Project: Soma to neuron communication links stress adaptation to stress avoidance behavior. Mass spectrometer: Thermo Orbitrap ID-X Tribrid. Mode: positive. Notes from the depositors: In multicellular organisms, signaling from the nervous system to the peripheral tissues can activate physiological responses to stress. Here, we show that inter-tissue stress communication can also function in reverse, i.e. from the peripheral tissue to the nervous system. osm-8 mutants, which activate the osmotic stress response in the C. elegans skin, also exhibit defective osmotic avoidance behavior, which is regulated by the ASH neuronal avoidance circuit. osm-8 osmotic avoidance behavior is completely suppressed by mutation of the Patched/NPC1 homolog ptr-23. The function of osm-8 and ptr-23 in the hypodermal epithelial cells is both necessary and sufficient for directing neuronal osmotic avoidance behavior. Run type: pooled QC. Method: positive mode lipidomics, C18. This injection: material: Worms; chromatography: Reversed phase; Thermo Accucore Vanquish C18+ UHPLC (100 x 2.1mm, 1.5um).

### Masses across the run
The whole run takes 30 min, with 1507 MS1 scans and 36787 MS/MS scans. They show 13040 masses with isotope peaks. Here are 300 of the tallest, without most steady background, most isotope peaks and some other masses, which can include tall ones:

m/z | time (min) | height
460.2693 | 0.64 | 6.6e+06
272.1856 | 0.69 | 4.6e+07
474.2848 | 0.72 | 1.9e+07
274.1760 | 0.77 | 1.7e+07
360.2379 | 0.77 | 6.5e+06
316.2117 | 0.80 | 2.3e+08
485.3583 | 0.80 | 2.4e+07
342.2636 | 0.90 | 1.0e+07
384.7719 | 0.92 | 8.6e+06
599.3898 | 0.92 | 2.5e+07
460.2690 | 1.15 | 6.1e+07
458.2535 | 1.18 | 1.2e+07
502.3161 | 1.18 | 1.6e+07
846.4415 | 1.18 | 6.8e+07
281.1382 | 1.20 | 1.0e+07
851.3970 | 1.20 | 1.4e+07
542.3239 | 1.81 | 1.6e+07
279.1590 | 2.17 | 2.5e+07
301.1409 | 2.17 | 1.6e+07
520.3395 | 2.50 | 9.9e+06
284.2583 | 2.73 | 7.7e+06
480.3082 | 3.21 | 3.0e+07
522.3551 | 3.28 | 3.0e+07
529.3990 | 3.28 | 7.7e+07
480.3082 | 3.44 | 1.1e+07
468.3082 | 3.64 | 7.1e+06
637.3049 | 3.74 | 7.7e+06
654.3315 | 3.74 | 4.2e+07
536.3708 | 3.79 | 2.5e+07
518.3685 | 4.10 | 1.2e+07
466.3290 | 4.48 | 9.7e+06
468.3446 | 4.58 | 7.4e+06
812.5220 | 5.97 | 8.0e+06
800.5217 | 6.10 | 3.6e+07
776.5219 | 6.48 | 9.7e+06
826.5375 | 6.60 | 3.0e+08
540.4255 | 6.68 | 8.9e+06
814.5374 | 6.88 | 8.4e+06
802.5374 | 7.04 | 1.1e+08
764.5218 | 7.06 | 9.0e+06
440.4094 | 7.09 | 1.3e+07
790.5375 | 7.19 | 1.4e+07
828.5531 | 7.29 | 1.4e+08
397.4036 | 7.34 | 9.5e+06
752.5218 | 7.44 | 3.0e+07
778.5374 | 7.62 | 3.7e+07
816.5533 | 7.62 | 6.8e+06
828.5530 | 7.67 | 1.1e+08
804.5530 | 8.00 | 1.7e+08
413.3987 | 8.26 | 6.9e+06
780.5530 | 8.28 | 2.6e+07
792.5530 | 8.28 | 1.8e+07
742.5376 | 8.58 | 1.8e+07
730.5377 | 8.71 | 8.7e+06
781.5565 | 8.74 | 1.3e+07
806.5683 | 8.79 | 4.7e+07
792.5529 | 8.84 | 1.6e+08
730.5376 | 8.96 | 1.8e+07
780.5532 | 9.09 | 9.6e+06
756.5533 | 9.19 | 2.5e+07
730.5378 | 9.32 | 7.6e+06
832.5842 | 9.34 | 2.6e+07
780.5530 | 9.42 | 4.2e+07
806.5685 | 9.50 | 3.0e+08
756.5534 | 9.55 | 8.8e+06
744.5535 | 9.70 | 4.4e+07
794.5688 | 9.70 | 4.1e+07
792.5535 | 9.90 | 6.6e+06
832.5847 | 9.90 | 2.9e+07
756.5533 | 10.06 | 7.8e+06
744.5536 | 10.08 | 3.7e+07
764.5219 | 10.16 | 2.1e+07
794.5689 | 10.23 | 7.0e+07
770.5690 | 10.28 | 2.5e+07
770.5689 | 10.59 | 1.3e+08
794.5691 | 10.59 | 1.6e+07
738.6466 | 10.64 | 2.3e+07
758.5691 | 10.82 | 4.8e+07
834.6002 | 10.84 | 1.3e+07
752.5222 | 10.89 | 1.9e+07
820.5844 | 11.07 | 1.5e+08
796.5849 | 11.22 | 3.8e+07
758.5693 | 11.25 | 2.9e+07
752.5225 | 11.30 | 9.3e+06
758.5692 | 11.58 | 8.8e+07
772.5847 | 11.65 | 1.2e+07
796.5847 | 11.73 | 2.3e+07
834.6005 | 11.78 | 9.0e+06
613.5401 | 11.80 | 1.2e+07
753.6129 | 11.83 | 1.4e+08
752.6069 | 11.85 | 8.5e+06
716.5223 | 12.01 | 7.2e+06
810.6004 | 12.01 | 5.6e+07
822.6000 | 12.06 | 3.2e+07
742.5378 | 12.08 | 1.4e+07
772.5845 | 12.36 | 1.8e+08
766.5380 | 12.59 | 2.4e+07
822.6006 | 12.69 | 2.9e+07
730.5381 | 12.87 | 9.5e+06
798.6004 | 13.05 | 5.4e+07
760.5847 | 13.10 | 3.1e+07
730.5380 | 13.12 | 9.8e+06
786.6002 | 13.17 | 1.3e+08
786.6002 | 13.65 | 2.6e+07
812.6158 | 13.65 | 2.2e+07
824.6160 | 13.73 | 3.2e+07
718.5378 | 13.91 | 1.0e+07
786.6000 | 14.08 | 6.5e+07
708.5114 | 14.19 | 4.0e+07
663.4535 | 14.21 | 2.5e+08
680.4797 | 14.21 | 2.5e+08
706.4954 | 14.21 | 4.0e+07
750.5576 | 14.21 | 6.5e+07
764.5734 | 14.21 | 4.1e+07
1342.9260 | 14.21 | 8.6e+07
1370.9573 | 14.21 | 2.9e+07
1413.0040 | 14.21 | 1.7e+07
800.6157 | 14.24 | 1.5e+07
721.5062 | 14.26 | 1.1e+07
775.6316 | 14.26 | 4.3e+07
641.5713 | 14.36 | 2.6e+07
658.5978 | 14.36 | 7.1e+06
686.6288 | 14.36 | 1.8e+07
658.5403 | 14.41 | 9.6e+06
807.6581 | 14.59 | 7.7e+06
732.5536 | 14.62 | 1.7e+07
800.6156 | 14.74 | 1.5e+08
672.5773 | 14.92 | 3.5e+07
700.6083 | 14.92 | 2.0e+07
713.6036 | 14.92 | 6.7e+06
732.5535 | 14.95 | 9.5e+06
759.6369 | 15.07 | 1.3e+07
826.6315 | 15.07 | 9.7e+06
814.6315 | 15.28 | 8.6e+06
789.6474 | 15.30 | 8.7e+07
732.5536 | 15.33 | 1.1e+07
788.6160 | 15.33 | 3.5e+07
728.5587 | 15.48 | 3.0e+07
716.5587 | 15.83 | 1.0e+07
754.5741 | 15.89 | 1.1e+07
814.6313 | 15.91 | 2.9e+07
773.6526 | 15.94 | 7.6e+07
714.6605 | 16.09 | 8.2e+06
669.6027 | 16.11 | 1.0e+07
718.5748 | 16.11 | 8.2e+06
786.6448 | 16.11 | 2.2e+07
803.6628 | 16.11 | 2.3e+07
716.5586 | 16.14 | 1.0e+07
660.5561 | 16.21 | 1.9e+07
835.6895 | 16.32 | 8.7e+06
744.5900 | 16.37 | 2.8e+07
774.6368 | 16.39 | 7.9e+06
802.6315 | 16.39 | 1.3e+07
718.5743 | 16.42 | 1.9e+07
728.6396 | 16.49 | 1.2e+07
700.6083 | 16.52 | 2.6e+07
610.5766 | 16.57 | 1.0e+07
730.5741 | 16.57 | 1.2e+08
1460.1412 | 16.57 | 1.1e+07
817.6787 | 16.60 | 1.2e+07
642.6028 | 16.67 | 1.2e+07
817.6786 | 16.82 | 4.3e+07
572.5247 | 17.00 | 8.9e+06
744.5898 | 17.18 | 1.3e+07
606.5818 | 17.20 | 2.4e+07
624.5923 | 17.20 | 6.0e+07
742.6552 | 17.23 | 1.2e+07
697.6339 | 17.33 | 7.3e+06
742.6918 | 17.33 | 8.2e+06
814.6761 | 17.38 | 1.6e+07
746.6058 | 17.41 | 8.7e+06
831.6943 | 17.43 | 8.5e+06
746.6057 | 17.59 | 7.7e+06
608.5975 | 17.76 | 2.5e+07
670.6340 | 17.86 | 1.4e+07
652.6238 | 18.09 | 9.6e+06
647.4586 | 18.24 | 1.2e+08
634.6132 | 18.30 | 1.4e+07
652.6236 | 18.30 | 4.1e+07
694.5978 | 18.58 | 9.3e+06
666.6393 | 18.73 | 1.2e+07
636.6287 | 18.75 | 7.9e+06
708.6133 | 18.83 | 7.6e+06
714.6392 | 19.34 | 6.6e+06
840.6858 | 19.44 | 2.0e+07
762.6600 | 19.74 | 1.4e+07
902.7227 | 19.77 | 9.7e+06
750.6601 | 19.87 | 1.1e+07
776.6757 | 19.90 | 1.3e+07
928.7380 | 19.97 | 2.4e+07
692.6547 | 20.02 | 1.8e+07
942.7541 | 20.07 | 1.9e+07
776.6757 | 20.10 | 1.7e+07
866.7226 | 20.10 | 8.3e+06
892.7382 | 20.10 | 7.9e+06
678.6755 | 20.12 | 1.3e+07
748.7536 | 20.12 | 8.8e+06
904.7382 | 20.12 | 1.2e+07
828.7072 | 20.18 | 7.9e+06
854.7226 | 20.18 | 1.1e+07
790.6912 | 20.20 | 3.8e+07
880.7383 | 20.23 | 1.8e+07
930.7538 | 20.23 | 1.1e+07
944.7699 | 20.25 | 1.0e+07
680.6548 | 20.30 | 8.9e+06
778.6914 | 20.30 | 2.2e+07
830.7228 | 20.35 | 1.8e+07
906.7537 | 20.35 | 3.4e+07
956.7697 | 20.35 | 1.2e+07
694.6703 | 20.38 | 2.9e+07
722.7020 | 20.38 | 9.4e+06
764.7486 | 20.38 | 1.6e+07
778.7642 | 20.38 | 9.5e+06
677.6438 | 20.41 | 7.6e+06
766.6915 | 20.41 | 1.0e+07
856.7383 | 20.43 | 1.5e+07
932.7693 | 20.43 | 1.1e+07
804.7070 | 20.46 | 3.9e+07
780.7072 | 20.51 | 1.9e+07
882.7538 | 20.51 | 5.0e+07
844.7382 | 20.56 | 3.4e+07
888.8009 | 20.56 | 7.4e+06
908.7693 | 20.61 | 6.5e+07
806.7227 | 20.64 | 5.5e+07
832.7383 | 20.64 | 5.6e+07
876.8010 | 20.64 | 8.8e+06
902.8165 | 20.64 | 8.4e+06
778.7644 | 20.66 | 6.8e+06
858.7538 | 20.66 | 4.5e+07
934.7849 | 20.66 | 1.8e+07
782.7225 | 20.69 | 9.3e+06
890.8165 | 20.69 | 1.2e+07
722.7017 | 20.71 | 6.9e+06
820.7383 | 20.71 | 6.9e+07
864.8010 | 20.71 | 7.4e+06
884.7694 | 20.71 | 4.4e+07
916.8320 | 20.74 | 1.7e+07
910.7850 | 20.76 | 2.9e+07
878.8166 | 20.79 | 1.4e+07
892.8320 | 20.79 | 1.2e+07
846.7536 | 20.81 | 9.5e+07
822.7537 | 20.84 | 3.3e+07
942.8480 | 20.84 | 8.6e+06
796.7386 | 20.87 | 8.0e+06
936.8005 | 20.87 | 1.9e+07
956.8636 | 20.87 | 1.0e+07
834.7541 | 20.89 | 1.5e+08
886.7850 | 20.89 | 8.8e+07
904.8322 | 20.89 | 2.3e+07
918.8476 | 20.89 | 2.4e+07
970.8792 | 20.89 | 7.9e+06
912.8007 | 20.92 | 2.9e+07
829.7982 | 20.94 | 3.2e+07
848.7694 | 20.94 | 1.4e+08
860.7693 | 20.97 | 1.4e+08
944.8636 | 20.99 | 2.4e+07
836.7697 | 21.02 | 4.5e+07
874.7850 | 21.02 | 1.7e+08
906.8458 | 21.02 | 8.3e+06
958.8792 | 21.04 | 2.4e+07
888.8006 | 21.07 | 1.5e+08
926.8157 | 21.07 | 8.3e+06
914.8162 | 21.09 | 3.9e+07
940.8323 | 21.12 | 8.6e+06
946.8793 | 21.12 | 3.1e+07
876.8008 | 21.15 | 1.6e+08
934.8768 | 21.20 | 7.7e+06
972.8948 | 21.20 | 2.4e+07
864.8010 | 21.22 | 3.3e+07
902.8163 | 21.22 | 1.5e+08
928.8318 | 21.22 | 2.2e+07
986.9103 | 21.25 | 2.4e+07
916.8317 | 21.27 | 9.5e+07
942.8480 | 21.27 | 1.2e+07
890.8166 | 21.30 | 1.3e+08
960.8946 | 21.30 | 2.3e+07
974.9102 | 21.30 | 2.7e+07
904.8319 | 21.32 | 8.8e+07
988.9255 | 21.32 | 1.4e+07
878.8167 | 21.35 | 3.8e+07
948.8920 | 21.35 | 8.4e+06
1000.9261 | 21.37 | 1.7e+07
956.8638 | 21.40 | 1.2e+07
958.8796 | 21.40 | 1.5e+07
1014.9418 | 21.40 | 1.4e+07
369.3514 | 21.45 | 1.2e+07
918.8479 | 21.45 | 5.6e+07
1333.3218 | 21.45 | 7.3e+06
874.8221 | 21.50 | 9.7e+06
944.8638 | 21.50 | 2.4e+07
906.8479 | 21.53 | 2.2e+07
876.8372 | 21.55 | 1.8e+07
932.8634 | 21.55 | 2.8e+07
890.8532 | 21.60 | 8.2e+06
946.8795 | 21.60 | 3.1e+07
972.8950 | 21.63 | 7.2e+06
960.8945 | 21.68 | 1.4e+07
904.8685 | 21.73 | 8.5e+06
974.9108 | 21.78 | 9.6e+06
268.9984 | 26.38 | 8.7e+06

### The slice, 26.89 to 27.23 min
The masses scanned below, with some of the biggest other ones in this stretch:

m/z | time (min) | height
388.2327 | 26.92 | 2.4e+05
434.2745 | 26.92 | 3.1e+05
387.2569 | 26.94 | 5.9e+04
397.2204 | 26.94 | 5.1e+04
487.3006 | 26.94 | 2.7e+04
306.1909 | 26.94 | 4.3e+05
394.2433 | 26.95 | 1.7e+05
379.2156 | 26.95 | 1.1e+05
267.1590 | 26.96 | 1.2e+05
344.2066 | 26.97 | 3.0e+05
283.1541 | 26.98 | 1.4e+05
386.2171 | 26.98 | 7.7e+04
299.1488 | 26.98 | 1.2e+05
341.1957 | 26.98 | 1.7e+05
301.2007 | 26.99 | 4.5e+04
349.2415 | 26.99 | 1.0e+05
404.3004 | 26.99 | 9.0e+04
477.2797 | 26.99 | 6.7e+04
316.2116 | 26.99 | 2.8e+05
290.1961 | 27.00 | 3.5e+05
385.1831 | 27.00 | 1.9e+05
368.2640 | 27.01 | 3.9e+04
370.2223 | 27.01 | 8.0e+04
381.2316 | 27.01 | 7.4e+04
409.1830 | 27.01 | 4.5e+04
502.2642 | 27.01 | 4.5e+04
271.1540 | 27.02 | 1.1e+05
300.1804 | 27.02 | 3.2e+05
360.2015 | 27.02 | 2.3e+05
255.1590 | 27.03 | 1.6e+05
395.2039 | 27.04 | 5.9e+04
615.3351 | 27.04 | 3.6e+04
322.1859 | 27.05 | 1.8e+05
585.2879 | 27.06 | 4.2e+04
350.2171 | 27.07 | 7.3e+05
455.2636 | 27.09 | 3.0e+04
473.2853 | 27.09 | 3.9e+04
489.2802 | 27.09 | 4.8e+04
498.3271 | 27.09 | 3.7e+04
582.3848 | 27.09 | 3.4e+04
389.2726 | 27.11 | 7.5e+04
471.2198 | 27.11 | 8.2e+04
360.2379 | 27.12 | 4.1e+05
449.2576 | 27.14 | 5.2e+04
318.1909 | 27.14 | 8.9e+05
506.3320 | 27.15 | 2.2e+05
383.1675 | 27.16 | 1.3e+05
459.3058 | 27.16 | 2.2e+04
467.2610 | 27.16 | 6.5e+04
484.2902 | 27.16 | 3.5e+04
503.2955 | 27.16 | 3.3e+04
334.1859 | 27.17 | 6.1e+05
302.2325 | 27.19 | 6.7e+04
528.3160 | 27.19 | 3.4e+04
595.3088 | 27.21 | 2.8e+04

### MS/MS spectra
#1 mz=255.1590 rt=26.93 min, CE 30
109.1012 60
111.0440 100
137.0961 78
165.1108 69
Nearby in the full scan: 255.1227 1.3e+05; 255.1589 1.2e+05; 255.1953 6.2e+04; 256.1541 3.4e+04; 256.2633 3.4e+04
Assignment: Best ion formula, uncertain: C14H23O4+. This scan alone may not settle the call. Estimated probability 0.87. The spectrum may be mixed.
Peaks:
109.1012 = C8H13+ (C6H10O4 lost)
111.0440 = C6H7O2+ (C8H16O2 lost)
137.0961 = C9H13O+ (C5H10O3 lost)
165.1108 = C7H17O4+ (C7H6 lost)

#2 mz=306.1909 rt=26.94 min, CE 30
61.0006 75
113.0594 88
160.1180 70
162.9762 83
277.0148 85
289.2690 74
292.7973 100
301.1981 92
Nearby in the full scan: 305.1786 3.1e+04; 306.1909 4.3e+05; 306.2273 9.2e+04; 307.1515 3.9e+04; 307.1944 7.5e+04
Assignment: Best ion formula, uncertain: C14H28NO6+. This scan alone may not settle the call. Some main peaks are unassigned, so the spectrum may be mixed.

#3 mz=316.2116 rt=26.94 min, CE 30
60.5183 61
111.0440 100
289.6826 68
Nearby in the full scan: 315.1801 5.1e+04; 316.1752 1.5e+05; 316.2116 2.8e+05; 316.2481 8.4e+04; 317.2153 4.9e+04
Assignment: Best ion formula, uncertain: C16H30NO5+. This scan alone may not settle the call. Some main peaks are unassigned, so the spectrum may be mixed.

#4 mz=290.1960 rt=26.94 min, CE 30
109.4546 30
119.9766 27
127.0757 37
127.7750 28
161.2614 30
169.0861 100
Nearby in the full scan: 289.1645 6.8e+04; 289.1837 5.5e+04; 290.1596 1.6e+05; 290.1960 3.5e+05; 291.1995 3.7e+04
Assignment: Best ion formula, uncertain: C14H28NO5+. This scan alone may not settle the call. Some main peaks are unassigned, so the spectrum may be mixed.

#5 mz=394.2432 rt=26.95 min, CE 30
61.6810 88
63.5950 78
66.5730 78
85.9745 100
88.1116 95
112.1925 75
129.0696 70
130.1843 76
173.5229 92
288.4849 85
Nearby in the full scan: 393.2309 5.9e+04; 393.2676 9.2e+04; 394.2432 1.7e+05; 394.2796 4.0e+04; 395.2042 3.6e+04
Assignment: Best ion formula, uncertain: C18H36NO8+. Another ion of the same compound would help confirm this. Some main peaks are unassigned, so the spectrum may be mixed.

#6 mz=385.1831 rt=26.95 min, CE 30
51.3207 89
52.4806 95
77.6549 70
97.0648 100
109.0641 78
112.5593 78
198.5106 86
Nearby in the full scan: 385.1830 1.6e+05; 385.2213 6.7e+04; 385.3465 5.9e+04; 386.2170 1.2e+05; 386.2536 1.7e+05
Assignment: Composition C17H30NaO8+; not identified further. Another ion of the same compound would help confirm this. Some main peaks are unassigned, so the spectrum may be mixed. The spectrum may be mixed.

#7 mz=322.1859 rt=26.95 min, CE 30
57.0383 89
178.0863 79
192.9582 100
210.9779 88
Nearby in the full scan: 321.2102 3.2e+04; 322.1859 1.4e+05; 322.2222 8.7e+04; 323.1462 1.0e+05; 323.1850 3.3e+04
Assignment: Best ion formula, uncertain: C14H28NO7+. This scan alone may not settle the call. Some main peaks are unassigned, so the spectrum may be mixed.

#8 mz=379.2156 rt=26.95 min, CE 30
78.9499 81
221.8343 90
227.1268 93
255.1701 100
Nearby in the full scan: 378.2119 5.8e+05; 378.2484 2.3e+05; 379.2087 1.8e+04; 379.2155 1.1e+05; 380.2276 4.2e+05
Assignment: Best ion formula, uncertain: C17H32NO8+. What was isolated is the M+1 isotope of that ion.

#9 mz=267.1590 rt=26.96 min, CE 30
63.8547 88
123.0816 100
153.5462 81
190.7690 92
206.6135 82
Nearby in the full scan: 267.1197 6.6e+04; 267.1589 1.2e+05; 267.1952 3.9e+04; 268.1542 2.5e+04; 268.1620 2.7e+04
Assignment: Best ion formula, uncertain: C15H23O4+. This scan alone may not settle the call. Some main peaks are unassigned, so the spectrum may be mixed. The spectrum may be mixed.

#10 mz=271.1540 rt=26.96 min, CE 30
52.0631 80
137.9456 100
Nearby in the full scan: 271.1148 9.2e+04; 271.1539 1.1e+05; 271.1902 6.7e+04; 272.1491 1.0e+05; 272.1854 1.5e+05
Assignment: Best ion formula, uncertain: C14H23O5+. Another ion of the same compound would help confirm this. Some main peaks are unassigned, so the spectrum may be mixed. The spectrum may be mixed.

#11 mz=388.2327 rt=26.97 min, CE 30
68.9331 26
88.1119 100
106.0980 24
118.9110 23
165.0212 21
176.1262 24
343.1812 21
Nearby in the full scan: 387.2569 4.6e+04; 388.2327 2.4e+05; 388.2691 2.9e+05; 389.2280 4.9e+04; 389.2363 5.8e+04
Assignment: Best ion formula, uncertain: C19H34NO7+. This scan alone may not settle the call. The spectrum may be mixed.

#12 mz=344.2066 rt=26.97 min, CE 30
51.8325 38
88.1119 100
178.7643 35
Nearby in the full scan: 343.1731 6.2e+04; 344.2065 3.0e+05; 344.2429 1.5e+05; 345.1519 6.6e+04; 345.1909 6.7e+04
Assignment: Best ion formula, uncertain: C17H30NO6+. This scan alone may not settle the call. Estimated probability 0.85.
Peaks:
88.1119 = C5H14N+

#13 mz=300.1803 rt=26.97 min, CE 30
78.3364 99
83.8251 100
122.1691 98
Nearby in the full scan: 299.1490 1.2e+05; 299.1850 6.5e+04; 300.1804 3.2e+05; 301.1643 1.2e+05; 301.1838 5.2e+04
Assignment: Composition C15H26NO5+; not identified further. This scan alone may not settle the call. Some main peaks are unassigned, so the spectrum may be mixed.

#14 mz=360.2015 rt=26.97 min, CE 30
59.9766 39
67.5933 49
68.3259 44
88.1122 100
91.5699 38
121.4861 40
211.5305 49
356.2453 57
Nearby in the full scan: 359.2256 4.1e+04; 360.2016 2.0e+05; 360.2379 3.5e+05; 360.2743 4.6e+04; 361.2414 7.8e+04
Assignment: Best ion formula, uncertain: C17H30NO7+. This scan alone may not settle the call. Some main peaks are unassigned, so the spectrum may be mixed. The spectrum may be mixed.

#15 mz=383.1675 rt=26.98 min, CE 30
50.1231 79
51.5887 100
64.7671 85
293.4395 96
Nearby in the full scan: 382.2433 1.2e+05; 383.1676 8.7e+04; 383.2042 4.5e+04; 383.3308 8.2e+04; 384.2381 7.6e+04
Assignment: Best ion formula, uncertain: C17H28NaO8+. Another ion of the same compound would help confirm this. Some main peaks are unassigned, so the spectrum may be mixed. The spectrum may be mixed.

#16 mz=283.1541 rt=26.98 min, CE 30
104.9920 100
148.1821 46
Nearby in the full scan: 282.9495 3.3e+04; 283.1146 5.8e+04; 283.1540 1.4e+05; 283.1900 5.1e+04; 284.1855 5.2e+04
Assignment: Best ion formula, uncertain: C15H23O5+. Another ion of the same compound would help confirm this. Some main peaks are unassigned, so the spectrum may be mixed. The spectrum may be mixed.

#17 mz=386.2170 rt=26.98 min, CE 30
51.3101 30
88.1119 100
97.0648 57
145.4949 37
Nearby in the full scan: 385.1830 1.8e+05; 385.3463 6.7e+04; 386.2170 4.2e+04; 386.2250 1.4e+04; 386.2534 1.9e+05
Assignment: Best ion formula, uncertain: C19H32NO7+. This scan alone may not settle the call. Estimated probability 0.86. The spectrum may be mixed.
Peaks:
88.1119 = C5H14N+
97.0648 = C6H9O+

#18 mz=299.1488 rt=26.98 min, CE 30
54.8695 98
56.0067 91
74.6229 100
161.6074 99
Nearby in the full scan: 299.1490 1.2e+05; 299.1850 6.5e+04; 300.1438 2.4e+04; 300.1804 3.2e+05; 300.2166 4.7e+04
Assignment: Best ion formula, uncertain: C15H23O6+. Another ion of the same compound would help confirm this. Some main peaks are unassigned, so the spectrum may be mixed.

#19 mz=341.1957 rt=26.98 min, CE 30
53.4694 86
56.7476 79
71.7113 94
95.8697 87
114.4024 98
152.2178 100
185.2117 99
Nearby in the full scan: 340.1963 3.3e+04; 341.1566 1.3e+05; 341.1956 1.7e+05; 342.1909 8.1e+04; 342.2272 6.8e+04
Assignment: Best ion formula, uncertain: C18H29O6+. This scan alone may not settle the call. Some main peaks are unassigned, so the spectrum may be mixed.

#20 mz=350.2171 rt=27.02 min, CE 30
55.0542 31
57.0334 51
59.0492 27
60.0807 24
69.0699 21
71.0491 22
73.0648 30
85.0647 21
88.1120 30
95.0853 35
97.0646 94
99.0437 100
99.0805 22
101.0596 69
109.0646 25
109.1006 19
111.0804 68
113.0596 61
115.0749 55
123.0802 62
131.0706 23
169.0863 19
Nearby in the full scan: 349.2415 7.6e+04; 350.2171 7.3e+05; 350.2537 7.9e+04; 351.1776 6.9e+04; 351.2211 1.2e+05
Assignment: Composition C16H32NO7+; not identified further. Estimated probability 1.00.
Peaks:
55.0542 = C4H7+
57.0334 = C3H5O+
59.0492 = C3H7O+
69.0699 = C5H9+
71.0491 = C4H7O+
73.0648 = C4H9O+
85.0647 = C5H9O+
95.0853 = C7H11+
97.0646 = C6H9O+
99.0437 = C5H7O2+
99.0805 = C6H11O+
101.0596 = C5H9O2+
109.0646 = C7H9O+
109.1006 = C8H13+
111.0804 = C7H11O+
113.0596 = C6H9O2+
115.0749 = C6H11O2+
123.0802 = C8H11O+
131.0706 = C6H11O3+
169.0863 = C9H13O3+

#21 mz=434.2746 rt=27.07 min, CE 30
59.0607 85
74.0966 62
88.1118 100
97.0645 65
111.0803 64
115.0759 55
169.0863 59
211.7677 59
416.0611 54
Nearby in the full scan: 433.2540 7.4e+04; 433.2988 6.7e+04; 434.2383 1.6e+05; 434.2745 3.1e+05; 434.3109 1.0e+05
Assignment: Best ion formula, uncertain: C21H40NO8+. Another ion of the same compound would help confirm this. Estimated probability 0.70.
Peaks:
74.0966 = C4H12N+
88.1118 = C5H14N+
97.0645 = C6H9O+
111.0803 = C7H11O+
115.0759 = C6H11O2+
169.0863 = C9H13O3+

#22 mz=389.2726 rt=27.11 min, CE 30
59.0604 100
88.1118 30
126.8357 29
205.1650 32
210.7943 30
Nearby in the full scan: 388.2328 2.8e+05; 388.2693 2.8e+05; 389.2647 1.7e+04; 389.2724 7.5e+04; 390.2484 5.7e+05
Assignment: Best ion formula, uncertain: C20H38NO6+. What was isolated is the M+1 isotope of that ion. The spectrum may be mixed.

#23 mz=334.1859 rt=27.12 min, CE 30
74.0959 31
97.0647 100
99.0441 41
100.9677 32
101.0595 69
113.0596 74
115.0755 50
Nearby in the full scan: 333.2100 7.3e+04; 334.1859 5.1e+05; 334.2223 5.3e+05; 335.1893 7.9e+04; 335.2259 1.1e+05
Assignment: Composition C15H28NO7+; not identified further. Estimated probability 0.97.
Peaks:
97.0647 = C6H9O+
99.0441 = C5H7O2+
101.0595 = C5H9O2+
113.0596 = C6H9O2+
115.0755 = C6H11O2+

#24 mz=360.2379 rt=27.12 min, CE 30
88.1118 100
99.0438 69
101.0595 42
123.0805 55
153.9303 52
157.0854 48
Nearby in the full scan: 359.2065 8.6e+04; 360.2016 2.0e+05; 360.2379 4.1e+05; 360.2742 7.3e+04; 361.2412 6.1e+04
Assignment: Best ion formula, uncertain: C18H34NO6+. Estimated probability 0.62.
Peaks:
88.1118 = C5H14N+
99.0438 = C5H7O2+
101.0595 = C5H9O2+
123.0805 = C8H11O+
157.0854 = C8H13O3+

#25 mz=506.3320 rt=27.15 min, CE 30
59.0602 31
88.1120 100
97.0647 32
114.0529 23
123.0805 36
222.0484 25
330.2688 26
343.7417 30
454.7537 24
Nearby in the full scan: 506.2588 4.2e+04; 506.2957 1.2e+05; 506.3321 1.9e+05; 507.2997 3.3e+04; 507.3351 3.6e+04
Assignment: Low-mass fragments fit 123.0805 C8H11O+, 97.0647 C6H9O+, 88.1120 C5H14N+, 59.0602 C2H7N2+.

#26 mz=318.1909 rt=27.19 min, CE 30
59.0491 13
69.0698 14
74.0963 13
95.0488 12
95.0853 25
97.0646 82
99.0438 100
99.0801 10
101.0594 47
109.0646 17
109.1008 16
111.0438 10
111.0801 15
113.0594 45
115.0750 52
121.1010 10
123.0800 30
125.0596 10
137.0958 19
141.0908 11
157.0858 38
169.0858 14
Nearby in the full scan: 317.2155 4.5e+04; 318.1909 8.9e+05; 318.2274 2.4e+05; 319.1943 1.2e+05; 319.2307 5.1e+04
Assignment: Composition C15H28NO6+; not identified further. Estimated probability 0.94.
Peaks:
59.0491 = C3H7O+
69.0698 = C5H9+
95.0488 = C6H7O+
95.0853 = C7H11+
97.0646 = C6H9O+
99.0438 = C5H7O2+
99.0801 = C6H11O+
101.0594 = C5H9O2+
109.0646 = C7H9O+
109.1008 = C8H13+
111.0438 = C6H7O2+
111.0801 = C7H11O+
113.0594 = C6H9O2+
115.0750 = C6H11O2+
121.1010 = C9H13+ (C6H15NO6 lost)
123.0800 = C8H11O+ (C7H17NO5 lost)
125.0596 = C7H9O2+ (C8H19NO4 lost)
137.0958 = C9H13O+ (C6H15NO5 lost)
141.0908 = C8H13O2+ (C7H15NO4 lost)
157.0858 = C8H13O3+ (C7H15NO3 lost)
169.0858 = C9H13O3+ (C6H15NO3 lost)

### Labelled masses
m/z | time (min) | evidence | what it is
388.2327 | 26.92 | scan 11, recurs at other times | tentatively C19H34NO7+ (the spectrum may be mixed) (perhaps background, or a peak's tail)
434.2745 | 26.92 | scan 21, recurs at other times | tentatively C21H40NO8+ (perhaps background, or a peak's tail)
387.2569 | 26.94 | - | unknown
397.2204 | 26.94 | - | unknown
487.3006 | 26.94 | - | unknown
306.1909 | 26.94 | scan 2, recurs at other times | tentatively C14H28NO6+ (the spectrum may be mixed) (perhaps background, or a peak's tail)
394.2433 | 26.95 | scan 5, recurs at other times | tentatively C18H36NO8+ (the spectrum may be mixed) (perhaps background, or a peak's tail)
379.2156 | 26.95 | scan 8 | perhaps an isotope peak of C17H32NO8+
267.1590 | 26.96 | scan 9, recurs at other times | tentatively C15H23O4+ (the spectrum may be mixed) (perhaps background, or a peak's tail)
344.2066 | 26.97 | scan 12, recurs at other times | tentatively C17H30NO6+ (perhaps background, or a peak's tail)
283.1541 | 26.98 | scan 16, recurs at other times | tentatively C15H23O5+ (the spectrum may be mixed) (perhaps background, or a peak's tail)
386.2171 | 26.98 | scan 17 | tentatively C19H32NO7+ (the spectrum may be mixed)
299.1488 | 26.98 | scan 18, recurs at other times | tentatively C15H23O6+ (the spectrum may be mixed) (perhaps background, or a peak's tail)
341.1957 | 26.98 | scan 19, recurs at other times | tentatively C18H29O6+ (the spectrum may be mixed) (perhaps background, or a peak's tail)
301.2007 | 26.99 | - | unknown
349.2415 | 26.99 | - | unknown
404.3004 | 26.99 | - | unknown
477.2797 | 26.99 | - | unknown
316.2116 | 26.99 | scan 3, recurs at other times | tentatively C16H30NO5+ (the spectrum may be mixed) (perhaps background, or a peak's tail)
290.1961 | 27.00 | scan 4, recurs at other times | tentatively C14H28NO5+ (the spectrum may be mixed) (perhaps background, or a peak's tail)
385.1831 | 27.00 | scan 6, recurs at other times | probably C17H30NaO8+ (the spectrum may be mixed) (perhaps background, or a peak's tail)
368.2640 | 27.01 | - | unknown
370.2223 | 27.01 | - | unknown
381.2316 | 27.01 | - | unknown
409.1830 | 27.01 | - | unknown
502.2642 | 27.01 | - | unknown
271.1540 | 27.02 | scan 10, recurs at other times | tentatively C14H23O5+ (the spectrum may be mixed) (perhaps background, or a peak's tail)
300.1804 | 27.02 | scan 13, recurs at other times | probably C15H26NO5+ (the spectrum may be mixed) (perhaps background, or a peak's tail)
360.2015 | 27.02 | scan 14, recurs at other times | tentatively C17H30NO7+ (the spectrum may be mixed) (perhaps background, or a peak's tail)
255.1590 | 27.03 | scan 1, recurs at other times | tentatively C14H23O4+ (the spectrum may be mixed) (perhaps background, or a peak's tail)
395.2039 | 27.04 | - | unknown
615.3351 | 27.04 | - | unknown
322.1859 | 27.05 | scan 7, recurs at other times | tentatively C14H28NO7+ (the spectrum may be mixed) (perhaps background, or a peak's tail)
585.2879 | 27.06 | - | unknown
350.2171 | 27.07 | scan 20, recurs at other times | C16H32NO7+ (perhaps background, or a peak's tail)
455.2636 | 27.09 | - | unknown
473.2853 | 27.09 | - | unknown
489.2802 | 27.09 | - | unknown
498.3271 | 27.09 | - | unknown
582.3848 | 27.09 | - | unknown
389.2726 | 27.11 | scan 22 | perhaps an isotope peak of C20H38NO6+
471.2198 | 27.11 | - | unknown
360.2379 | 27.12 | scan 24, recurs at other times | tentatively C18H34NO6+ (perhaps background, or a peak's tail)
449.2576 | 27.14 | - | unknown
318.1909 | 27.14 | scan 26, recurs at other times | C15H28NO6+ (perhaps background, or a peak's tail)
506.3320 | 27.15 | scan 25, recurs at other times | unknown (perhaps background, or a peak's tail)
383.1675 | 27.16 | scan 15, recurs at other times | tentatively C17H28NaO8+ (the spectrum may be mixed) (perhaps background, or a peak's tail)
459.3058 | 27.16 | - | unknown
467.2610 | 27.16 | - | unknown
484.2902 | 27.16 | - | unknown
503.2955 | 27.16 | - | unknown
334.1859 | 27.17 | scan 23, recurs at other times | C15H28NO7+ (perhaps background, or a peak's tail)
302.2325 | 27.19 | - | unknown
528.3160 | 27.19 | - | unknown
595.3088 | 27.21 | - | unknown